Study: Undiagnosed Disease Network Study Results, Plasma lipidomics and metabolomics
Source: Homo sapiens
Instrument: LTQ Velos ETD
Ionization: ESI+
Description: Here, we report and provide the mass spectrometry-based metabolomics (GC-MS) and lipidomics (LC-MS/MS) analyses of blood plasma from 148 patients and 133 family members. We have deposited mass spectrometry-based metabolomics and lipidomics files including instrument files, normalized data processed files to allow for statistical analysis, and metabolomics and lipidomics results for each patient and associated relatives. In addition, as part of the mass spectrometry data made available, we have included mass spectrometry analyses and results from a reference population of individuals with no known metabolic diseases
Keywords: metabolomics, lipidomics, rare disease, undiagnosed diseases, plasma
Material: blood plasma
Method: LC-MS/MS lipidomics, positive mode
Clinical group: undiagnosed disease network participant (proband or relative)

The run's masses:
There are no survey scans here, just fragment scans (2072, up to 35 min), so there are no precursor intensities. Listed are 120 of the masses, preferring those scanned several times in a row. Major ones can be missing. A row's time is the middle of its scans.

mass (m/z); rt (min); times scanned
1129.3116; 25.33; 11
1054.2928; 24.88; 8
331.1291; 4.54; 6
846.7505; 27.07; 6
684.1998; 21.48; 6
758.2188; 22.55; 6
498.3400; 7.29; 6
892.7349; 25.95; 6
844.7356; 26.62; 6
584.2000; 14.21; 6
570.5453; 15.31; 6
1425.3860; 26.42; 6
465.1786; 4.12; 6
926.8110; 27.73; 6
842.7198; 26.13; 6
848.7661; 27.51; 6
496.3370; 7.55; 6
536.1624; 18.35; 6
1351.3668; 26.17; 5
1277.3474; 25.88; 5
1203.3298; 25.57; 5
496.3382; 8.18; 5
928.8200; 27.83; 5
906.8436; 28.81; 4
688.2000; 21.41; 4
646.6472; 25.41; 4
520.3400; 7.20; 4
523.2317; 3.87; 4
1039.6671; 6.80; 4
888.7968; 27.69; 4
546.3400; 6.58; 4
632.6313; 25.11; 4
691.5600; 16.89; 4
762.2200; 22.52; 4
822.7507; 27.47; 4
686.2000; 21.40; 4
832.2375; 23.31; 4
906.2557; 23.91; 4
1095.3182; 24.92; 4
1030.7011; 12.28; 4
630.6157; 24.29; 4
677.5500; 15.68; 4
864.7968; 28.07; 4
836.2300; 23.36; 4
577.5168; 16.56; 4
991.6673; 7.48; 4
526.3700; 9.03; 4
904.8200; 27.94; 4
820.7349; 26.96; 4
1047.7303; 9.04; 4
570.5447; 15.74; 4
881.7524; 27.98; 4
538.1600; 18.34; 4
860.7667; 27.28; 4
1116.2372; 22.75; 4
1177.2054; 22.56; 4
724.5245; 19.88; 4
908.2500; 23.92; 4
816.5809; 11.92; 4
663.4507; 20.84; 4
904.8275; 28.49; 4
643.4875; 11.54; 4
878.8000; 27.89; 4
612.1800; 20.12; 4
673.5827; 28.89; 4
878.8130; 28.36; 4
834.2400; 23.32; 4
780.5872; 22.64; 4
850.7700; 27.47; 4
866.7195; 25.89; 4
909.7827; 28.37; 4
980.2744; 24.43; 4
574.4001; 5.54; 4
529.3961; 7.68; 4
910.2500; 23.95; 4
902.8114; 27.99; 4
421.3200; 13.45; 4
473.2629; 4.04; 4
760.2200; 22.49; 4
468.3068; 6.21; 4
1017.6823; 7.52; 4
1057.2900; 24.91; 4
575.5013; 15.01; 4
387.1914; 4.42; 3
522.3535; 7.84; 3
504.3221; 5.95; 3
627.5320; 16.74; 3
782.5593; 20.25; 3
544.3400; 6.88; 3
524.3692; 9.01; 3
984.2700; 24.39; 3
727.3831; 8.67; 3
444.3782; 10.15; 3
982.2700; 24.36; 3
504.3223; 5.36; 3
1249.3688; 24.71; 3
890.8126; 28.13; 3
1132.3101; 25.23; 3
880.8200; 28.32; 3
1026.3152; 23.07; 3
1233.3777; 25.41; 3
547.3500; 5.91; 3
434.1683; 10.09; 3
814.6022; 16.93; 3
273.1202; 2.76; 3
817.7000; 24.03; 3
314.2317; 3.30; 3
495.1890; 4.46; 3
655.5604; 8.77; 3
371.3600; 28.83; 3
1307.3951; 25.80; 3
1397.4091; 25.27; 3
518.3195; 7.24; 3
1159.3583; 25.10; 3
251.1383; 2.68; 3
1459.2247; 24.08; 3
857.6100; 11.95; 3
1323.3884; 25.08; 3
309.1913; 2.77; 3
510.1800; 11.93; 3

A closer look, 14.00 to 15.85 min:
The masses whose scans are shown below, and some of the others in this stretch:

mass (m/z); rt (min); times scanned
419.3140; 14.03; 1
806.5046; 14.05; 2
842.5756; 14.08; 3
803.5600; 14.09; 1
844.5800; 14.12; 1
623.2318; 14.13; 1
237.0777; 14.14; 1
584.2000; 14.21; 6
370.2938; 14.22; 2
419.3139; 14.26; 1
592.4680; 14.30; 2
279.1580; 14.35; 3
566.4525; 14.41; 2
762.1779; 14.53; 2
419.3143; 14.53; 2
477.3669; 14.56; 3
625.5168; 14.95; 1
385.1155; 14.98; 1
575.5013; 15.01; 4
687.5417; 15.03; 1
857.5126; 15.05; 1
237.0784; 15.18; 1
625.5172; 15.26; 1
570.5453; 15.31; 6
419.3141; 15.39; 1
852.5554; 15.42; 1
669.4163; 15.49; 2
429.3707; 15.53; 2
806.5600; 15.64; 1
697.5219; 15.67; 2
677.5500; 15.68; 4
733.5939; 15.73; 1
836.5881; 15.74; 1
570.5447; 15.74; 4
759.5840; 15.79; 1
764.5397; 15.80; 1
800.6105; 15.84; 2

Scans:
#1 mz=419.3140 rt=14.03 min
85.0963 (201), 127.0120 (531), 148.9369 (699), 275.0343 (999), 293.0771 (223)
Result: Tentative composition C26H43O4+. Some main peaks are unassigned, so the spectrum may be mixed.

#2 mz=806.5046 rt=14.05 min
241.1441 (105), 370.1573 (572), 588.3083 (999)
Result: Likely formula C48H69N3O6 ([M+Na]+, ion C48H69N3NaO6+). Estimated probability 0.75. Class: Benzene and substituted derivatives. A better scan would help confirm this.
Peak formulas, by exact mass: 241.1441 C14H20NNaO+•; 588.3083 C37H43NNaO4+

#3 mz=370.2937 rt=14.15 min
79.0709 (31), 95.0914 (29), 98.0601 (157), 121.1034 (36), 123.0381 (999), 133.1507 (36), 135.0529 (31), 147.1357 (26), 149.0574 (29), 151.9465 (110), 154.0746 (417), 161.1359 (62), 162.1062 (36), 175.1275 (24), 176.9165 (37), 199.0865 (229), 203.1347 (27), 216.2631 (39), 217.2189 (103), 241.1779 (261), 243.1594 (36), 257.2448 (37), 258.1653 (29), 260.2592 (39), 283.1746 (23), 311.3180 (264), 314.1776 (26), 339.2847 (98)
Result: Tentative composition C21H40NO4+. Some main peaks are unassigned, so the spectrum may be mixed.

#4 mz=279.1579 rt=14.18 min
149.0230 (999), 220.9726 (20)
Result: Likely formula C16H22O4 ([M+H]+, ion C16H23O4+). Estimated probability 0.88.
Peak formulas, by exact mass: 149.0230 C8H5O3+
Possible structures for C16H22O4 [M+H]+ (probability): Dibutyl phthalate, CCCCOC(=O)c1ccccc1C(=O)OCCCC, p=29%; Diisobutyl phthalate, CC(C)COC(=O)c1ccccc1C(=O)OCC(C)C, p=7%; Octyl hydrogen phthalate, CCCCCCCCOC(=O)c1ccccc1C(=O)O, p=7%; not listed, p=57%

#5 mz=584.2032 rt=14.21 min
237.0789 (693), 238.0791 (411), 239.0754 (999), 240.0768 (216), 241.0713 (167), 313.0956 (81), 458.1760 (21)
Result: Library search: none. Formula candidates: C29H34N3O8S+, score 0.12.

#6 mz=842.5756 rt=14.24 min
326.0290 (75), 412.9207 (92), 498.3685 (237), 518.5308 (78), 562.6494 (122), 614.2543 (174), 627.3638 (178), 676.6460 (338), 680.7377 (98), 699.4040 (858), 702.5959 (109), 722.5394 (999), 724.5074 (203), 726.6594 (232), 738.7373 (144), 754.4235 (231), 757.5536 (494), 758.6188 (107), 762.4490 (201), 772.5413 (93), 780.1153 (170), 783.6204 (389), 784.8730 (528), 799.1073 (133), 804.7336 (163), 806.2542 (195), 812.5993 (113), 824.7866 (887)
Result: Tentative composition C50H76N5O6+. This ion alone may not settle the call.

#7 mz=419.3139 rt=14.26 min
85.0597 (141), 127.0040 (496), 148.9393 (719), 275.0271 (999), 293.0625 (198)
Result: Tentative composition C26H43O4+. A better scan would help confirm this. Some main peaks are unassigned, so the spectrum may be mixed.

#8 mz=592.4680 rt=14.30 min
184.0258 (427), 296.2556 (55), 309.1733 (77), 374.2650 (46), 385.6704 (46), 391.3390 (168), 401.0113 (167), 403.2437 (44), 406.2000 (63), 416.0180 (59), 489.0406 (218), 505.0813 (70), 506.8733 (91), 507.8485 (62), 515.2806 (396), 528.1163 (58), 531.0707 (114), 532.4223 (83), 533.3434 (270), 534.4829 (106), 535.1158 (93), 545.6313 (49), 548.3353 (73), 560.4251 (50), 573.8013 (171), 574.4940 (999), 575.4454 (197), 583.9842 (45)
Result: The ion is C32H67NO6P+. A better scan would help confirm this.

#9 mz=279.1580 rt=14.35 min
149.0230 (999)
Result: Likely formula C16H22O4 ([M+H]+, ion C16H23O4+). Estimated probability 0.77.
Peak formulas, by exact mass: 149.0230 C8H5O3+
Possible structures for C16H22O4 [M+H]+ (probability): Dibutyl phthalate, CCCCOC(=O)c1ccccc1C(=O)OCCCC, p=27%; Diisobutyl phthalate, CC(C)COC(=O)c1ccccc1C(=O)OCC(C)C, p=6%; Octyl hydrogen phthalate, CCCCCCCCOC(=O)c1ccccc1C(=O)O, p=5%; not listed, p=62%

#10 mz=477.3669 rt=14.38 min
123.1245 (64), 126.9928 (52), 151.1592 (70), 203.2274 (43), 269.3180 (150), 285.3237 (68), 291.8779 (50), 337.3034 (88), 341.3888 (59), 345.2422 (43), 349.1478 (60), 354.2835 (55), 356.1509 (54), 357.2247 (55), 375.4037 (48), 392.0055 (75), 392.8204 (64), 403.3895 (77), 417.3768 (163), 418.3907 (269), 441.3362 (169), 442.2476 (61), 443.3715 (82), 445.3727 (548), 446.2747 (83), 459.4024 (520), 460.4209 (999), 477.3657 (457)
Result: Tentative composition C28H49N2O4+. A better scan would help confirm this. Some main peaks are unassigned, so the spectrum may be mixed.

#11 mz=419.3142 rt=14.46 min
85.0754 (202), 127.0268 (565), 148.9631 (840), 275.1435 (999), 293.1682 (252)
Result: The ion is C26H43O4+. A better scan would help confirm this. Some main peaks are unassigned, so the spectrum may be mixed.

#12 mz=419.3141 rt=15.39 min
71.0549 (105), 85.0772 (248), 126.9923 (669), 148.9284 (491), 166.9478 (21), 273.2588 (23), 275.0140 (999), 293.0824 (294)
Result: The ion is C26H43O4+. A better scan would help confirm this. Some main peaks are unassigned, so the spectrum may be mixed.

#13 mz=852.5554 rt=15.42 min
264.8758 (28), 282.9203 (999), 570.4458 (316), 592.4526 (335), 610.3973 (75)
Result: Tentative composition C43H83NO13P+. This ion alone may not settle the call. Some main peaks are unassigned, so the spectrum may be mixed.

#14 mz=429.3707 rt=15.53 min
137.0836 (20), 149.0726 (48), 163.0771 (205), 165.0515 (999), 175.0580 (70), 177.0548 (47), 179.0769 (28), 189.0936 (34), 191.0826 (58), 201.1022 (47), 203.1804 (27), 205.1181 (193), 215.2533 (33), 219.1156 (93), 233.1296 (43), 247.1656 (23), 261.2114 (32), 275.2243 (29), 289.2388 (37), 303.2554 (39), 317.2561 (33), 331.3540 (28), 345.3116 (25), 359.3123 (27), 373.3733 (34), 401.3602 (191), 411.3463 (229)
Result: The ion is C29H49O2+. A better scan would help confirm this. Some main peaks are unassigned, so the spectrum may be mixed.

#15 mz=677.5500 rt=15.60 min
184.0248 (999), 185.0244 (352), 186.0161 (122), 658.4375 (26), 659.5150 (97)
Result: Reads as inorganic or metal-containing ion. A better scan would help confirm this. Estimated probability 0.77.

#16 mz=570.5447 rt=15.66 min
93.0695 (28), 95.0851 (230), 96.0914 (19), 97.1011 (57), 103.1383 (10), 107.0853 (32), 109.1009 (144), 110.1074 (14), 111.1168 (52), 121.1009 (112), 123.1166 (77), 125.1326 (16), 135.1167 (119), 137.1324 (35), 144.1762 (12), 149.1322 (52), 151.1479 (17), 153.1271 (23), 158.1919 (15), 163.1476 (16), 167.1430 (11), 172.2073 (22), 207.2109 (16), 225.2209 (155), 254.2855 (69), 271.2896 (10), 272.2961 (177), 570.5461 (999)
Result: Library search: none. No confident formula. By mass alone: 163.1476 C12H19+, 153.1271 C10H17O+, 151.1479 C11H19+, 149.1322 C11H17+, 137.1324 C10H17+, 135.1167 C10H15+, 125.1326 C9H17+, 123.1166 C9H15+, 121.1009 C9H13+, 111.1168 C8H15+, 109.1009 C8H13+, 107.0853 C8H11+, 97.1011 C7H13+, 95.0851 C7H11+, 93.0695 C7H9+.

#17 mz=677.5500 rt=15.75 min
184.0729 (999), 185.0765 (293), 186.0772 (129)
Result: Reads as inorganic or metal-containing ion. A better scan would help confirm this. Estimated probability 0.76.

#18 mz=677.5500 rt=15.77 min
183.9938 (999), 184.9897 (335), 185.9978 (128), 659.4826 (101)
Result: Reads as inorganic or metal-containing ion. A better scan would help confirm this. Estimated probability 0.76.

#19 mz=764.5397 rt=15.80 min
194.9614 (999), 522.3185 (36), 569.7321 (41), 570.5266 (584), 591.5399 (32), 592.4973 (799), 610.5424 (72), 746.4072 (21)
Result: Tentative composition C40H79NO10P+. A better scan would help confirm this. Estimated probability 0.74.
Peak formulas, by exact mass: 592.4973 C37H69O3P+•

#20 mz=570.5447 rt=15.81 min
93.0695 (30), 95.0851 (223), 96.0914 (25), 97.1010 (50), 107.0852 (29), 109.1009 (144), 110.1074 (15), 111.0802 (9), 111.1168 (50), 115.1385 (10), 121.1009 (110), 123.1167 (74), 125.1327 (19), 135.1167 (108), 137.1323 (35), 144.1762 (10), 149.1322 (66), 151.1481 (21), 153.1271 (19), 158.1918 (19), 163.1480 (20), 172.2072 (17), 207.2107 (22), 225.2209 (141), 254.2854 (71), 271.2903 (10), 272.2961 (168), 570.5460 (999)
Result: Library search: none. No confident formula. By mass alone: 163.1480 C12H19+, 153.1271 C10H17O+, 151.1481 C11H19+, 149.1322 C11H17+, 137.1323 C10H17+, 135.1167 C10H15+, 125.1327 C9H17+, 123.1167 C9H15+, 121.1009 C9H13+, 111.1168 C8H15+, 109.1009 C8H13+, 107.0852 C8H11+, 97.1010 C7H13+, 95.0851 C7H11+, 93.0695 C7H9+.

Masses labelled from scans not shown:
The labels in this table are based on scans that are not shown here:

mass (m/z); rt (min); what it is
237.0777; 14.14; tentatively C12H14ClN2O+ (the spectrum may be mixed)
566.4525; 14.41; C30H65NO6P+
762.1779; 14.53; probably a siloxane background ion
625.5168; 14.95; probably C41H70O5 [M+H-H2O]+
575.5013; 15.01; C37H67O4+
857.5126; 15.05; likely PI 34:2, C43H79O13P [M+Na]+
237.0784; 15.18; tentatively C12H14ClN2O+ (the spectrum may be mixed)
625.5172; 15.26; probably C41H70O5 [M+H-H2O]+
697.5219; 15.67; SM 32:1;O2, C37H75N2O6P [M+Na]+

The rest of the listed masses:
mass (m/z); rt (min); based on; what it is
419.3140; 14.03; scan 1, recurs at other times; tentatively C26H43O4+ (the spectrum may be mixed) (perhaps background, or a peak's tail)
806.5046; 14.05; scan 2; probably C48H69N3O6 [M+Na]+
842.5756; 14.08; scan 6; tentatively C50H76N5O6+
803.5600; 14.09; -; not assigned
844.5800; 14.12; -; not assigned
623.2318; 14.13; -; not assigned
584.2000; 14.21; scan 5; not assigned
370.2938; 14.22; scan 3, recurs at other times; tentatively C21H40NO4+ (the spectrum may be mixed) (perhaps background, or a peak's tail)
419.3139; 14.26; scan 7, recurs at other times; tentatively C26H43O4+ (the spectrum may be mixed) (perhaps background, or a peak's tail)
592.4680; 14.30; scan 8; probably C32H67NO6P+
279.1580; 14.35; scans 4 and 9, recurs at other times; probably C16H22O4 [M+H]+ (perhaps background, or a peak's tail)
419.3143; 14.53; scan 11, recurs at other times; probably C26H43O4+ (the spectrum may be mixed) (perhaps background, or a peak's tail)
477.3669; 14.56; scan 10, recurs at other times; tentatively C28H49N2O4+ (the spectrum may be mixed) (perhaps background, or a peak's tail)
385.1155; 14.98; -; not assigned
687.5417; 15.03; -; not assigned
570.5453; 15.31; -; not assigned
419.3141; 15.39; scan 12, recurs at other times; probably C26H43O4+ (the spectrum may be mixed) (perhaps background, or a peak's tail)
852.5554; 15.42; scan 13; tentatively C43H83NO13P+ (the spectrum may be mixed)
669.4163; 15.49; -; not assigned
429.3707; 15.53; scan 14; probably C29H49O2+ (the spectrum may be mixed)
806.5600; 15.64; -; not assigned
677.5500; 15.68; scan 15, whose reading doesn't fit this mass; not assigned
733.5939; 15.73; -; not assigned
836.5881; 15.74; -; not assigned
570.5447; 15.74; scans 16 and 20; not assigned
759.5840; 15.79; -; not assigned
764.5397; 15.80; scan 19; tentatively C40H79NO10P+
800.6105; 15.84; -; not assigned